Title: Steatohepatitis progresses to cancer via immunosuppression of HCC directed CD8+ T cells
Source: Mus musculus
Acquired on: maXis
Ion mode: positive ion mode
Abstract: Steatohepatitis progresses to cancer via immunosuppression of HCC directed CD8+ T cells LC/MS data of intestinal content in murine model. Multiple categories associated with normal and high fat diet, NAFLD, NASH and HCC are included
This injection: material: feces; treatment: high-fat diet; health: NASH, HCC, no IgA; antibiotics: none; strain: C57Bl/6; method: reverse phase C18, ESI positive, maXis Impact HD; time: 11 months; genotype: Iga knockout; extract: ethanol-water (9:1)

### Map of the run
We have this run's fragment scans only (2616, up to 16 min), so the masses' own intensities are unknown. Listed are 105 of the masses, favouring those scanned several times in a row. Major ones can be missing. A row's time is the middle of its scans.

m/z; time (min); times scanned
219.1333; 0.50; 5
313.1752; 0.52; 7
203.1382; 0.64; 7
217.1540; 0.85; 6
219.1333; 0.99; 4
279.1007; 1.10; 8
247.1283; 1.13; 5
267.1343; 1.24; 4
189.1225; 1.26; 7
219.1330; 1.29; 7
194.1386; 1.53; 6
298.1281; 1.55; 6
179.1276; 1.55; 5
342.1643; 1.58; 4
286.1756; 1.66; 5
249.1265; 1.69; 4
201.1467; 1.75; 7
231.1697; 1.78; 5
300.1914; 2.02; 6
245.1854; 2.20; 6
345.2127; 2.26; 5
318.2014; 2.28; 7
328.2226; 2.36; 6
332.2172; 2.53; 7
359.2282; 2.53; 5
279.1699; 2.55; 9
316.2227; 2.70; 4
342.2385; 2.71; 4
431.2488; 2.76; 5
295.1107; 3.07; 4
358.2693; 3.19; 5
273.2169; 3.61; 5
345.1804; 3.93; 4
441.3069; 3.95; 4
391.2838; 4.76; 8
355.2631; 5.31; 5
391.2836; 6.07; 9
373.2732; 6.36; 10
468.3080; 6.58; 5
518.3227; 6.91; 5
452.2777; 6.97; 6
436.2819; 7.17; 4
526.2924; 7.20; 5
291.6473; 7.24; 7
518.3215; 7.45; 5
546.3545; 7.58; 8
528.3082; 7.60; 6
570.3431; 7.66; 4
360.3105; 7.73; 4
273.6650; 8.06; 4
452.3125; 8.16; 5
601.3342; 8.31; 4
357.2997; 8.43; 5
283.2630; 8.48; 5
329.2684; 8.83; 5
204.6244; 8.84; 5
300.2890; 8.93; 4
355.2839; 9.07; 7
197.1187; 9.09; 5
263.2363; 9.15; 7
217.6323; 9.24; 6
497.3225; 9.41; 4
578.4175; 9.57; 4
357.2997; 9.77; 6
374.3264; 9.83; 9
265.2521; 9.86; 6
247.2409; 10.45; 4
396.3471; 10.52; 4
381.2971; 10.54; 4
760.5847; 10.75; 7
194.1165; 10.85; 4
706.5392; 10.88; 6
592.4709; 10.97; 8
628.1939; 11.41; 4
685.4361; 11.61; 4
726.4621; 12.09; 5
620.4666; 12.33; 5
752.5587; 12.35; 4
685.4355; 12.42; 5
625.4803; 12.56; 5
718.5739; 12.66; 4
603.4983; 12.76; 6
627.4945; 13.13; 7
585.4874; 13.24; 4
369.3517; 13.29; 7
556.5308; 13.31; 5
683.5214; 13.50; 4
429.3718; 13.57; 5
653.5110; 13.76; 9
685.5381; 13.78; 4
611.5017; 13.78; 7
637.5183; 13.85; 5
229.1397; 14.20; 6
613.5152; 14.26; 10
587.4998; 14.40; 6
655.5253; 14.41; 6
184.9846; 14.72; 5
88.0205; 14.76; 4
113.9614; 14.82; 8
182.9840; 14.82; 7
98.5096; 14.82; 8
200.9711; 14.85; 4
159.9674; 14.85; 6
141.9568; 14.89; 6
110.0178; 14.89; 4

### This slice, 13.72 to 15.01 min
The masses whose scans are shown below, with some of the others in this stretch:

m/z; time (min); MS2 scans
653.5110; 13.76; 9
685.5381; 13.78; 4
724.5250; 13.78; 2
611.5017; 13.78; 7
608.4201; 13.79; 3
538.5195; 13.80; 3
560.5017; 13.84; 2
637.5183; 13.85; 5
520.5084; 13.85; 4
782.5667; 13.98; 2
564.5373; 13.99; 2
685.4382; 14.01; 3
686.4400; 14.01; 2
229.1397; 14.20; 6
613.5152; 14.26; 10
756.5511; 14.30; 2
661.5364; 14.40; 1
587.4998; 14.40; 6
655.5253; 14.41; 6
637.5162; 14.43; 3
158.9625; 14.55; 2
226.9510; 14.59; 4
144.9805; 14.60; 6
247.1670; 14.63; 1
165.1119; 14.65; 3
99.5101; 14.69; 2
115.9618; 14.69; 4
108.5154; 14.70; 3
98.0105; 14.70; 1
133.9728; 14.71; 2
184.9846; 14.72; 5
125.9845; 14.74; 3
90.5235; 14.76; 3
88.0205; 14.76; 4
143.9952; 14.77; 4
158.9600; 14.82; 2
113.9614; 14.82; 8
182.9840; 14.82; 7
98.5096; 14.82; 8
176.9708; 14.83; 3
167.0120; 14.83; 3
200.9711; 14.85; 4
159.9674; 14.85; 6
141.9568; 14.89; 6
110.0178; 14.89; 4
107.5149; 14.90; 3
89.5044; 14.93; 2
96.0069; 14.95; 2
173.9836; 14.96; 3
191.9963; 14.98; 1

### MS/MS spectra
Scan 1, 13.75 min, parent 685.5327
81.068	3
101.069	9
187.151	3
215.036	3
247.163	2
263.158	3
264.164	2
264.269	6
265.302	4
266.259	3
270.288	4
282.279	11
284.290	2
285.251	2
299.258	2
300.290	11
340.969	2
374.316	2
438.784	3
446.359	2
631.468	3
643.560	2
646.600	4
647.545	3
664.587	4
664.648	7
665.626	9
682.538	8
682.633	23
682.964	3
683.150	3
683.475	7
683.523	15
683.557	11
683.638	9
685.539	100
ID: By mass alone: 101.069 C4H9N2O+, 81.068 C6H9+. No confident formula. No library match.

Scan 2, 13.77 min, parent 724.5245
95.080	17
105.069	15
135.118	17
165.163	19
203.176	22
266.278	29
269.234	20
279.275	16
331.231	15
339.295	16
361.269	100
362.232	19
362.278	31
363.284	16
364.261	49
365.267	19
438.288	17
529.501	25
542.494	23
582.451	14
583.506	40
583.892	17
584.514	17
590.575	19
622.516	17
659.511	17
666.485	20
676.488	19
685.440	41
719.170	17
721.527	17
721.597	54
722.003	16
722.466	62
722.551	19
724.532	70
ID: By mass alone: 165.163 C12H21+, 105.069 C8H9+. No confident formula. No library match.

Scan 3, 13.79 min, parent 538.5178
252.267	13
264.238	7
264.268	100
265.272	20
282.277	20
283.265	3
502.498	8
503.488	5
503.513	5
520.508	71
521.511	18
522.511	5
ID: ceramide; Cer 18:1;O2/16:0; C34H67NO3; [M+H]+.
Peak formulas, by exact mass: 520.508 = C34H66NO2+ (loss of H2O); 282.277 = C18H36NO+; 264.268 = C18H34N+; 252.267 = C17H34N+

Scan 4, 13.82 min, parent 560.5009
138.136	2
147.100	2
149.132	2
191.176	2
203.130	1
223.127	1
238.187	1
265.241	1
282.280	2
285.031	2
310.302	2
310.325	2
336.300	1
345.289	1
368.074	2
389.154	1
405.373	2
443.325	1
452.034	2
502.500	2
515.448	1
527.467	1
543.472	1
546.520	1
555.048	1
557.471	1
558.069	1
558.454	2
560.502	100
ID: Comes out with scan 3, and the two masses fit one molecule, C34H67NO3, as [M+H]+ there and [M+Na]+ here. From this scan alone: Best ion formula, uncertain: C36H66NO3+. A better scan would help confirm this.

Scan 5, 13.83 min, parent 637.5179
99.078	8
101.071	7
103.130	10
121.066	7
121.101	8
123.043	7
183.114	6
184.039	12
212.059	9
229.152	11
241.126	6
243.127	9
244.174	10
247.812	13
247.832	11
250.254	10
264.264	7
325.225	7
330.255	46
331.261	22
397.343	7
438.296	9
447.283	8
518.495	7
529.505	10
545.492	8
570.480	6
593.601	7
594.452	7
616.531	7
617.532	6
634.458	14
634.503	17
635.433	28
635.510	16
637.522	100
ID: By mass alone: 123.043 C7H7O2+, 121.101 C9H13+, 101.071 C4H9N2O+. No confident formula. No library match.

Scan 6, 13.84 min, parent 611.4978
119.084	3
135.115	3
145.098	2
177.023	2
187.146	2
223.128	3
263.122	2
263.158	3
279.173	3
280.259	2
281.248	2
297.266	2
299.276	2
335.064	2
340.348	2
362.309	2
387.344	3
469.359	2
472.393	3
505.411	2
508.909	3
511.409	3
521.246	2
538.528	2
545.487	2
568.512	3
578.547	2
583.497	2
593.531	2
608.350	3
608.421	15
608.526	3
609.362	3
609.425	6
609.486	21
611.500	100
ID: By mass alone: 135.115 C10H15+, 119.084 C9H11+. No confident formula. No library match.

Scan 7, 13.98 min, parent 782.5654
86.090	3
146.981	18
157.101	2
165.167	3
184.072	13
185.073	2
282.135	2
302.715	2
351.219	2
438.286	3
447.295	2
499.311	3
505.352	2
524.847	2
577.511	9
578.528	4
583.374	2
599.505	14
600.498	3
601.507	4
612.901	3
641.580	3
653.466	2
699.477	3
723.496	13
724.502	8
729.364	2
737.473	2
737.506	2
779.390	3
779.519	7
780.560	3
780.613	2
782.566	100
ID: Probably PC 34:1, C42H82NO8P, as [M+Na]+.

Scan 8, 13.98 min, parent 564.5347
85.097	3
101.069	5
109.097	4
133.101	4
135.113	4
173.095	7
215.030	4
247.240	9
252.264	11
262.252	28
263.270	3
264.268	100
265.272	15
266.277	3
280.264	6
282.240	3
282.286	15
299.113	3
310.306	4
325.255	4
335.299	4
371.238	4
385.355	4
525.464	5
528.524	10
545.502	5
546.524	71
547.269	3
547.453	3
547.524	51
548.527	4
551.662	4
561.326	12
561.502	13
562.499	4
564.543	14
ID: Likely formula C36H69NO3 ([M+H]+, ion C36H70NO3+). (p = 0.92).
Peak formulas, by exact mass: 546.524 = C36H68NO2+ (loss of H2O); 264.268 = C18H34N+; 262.252 = C18H32N+; 247.240 = C18H31+; 173.095 = C12H13O+

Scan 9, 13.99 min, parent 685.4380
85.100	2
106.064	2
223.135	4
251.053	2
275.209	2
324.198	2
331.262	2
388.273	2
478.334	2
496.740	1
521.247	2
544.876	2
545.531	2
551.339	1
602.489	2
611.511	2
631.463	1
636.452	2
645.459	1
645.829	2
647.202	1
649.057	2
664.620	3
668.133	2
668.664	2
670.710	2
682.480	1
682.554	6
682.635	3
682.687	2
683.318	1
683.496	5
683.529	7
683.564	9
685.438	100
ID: By mass alone: 106.064 C7H8N+, 85.100 C6H13+. No confident formula. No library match.

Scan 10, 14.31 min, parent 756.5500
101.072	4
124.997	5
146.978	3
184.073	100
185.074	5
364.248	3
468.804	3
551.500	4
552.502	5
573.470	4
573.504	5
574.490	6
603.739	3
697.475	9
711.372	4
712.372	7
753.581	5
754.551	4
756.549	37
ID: Probably PC 34:3, C42H78NO8P, as [M+H]+. (p = 0.74).
Peak formulas, by exact mass: 756.549 = C42H79NO8P+ precursor; 697.475 = C39H70O8P+ (loss of C3H9N); 574.490 = C33H69NO4P+ (loss of C9H10O4); 184.073 = C5H15NO4P+

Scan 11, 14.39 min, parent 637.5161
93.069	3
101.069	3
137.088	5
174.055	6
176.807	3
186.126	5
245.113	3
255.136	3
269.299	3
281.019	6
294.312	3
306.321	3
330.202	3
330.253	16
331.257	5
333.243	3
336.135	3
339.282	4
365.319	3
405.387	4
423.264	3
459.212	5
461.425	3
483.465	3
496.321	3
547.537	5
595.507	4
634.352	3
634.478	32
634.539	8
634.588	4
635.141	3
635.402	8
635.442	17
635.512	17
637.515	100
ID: Best ion formula, uncertain: C40H70NaO4+. This ion alone may not settle the call.

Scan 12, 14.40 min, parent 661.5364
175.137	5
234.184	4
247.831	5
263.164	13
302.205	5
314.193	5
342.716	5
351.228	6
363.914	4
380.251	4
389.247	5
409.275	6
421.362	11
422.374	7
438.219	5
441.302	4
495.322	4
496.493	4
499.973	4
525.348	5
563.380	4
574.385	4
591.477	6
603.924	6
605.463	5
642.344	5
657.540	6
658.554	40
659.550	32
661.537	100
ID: Best ion formula, uncertain: C39H74NaO6+.

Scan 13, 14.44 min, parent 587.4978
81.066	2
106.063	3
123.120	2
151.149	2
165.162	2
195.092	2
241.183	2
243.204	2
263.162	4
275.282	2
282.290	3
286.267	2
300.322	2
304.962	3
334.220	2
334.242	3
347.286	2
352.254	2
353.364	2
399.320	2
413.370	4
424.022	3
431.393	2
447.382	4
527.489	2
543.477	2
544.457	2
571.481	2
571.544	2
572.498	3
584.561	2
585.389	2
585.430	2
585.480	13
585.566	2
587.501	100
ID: By mass alone: 165.162 C12H21+. Ranked ion formulas (unconfirmed): C33H67N2O6+, score 0.13. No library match.

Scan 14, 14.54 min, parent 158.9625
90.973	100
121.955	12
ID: Likely salt cluster ion. (p = 0.80)

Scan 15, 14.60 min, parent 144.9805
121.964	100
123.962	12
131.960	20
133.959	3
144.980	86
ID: Likely inorganic or metal-containing ion. (p = 0.80)

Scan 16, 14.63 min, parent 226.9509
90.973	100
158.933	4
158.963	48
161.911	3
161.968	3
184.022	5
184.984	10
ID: Likely salt cluster ion. (p = 0.80)

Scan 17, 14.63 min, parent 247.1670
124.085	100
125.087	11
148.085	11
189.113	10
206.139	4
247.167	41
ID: Ion formula C12H19N6+; adduct and structure open. A better scan would help confirm this. (p = 0.94).
Peak formulas, by exact mass: 247.167 = C12H19N6+ precursor; 189.113 = C10H13N4+ (loss of C2H6N2); 148.085 = C8H10N3+ (loss of C4H9N3); 124.085 = C6H10N3+ (loss of C6H9N3)

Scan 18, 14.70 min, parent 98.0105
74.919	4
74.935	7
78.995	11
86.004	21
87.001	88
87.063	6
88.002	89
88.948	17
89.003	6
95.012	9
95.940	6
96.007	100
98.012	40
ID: No confident formula. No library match.

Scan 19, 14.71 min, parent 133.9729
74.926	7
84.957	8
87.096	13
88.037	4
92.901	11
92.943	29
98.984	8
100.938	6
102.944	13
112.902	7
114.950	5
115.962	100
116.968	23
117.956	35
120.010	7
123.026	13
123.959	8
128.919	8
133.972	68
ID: Likely formula C3H3NOS2 ([M+H]+, ion C3H4NOS2+). (p = 0.75).
Peak formulas, by exact mass: 133.972 = C3H4NOS2+ precursor; 115.962 = C3H2NS2+ (loss of H2O)

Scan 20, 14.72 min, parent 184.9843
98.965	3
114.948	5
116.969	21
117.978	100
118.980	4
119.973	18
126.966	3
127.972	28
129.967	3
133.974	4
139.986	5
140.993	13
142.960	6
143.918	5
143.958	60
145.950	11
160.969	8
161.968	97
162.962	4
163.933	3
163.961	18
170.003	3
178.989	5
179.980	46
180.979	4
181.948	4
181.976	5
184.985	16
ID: Likely inorganic or metal-containing ion. (p = 0.80)

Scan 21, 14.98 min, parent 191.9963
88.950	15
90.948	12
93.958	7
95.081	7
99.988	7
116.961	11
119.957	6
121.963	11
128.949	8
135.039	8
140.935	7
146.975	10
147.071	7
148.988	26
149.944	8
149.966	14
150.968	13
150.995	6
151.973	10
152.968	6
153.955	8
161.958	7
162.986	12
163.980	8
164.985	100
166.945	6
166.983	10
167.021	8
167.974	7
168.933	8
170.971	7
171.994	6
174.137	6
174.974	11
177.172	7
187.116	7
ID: Likely inorganic or metal-containing ion. (p = 0.65)

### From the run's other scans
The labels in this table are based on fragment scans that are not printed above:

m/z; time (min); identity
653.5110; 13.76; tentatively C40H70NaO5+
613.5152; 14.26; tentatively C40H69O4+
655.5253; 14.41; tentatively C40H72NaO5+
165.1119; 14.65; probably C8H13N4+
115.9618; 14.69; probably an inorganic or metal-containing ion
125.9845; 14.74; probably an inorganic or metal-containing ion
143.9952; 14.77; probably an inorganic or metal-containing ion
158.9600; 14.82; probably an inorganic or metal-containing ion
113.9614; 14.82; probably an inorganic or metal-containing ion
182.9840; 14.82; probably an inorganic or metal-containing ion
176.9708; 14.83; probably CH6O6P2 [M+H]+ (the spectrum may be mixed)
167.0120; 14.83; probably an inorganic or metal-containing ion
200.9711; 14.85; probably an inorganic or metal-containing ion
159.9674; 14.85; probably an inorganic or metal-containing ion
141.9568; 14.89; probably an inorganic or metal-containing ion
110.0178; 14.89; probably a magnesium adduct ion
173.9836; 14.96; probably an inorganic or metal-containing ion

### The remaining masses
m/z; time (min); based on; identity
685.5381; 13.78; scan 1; unknown
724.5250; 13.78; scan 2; unknown
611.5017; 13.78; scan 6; unknown
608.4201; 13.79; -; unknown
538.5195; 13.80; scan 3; Cer 18:1;O2/16:0, C34H67NO3 [M+H]+
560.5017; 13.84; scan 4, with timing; tentatively C36H66NO3+, though it may just be [M+Na]+ of the molecule that gives 538.5195 (Cer 18:1;O2/16:0)
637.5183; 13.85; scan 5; unknown
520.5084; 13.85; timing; probably [M+H-H2O]+ of the molecule that gives 538.5195 (Cer 18:1;O2/16:0)
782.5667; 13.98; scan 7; likely PC 34:1, C42H82NO8P [M+Na]+
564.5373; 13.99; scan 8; probably C36H69NO3 [M+H]+
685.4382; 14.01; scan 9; unknown
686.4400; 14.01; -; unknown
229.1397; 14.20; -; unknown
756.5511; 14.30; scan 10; likely PC 34:3, C42H78NO8P [M+H]+
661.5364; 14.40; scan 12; tentatively C39H74NaO6+
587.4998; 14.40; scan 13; unknown
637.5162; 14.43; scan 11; tentatively C40H70NaO4+
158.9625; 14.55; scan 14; probably a salt cluster ion
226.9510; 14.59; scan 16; probably a salt cluster ion
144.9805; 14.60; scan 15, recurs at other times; probably an inorganic or metal-containing ion (perhaps background, or a peak's tail)
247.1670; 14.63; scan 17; probably C12H19N6+
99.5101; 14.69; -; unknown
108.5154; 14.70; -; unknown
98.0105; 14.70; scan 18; unknown
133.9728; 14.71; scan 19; probably C3H3NOS2 [M+H]+
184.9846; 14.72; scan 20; probably an inorganic or metal-containing ion
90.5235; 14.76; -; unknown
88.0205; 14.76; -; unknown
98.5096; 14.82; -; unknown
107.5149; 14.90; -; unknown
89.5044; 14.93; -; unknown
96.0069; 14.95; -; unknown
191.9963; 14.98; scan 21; probably an inorganic or metal-containing ion

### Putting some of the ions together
- At 13.80 min, 2 masses probably come from one molecule, Cer 18:1;O2/16:0 (C34H67NO3): 538.5195 [M+H]+ and 520.5084 [M+H-H2O]+.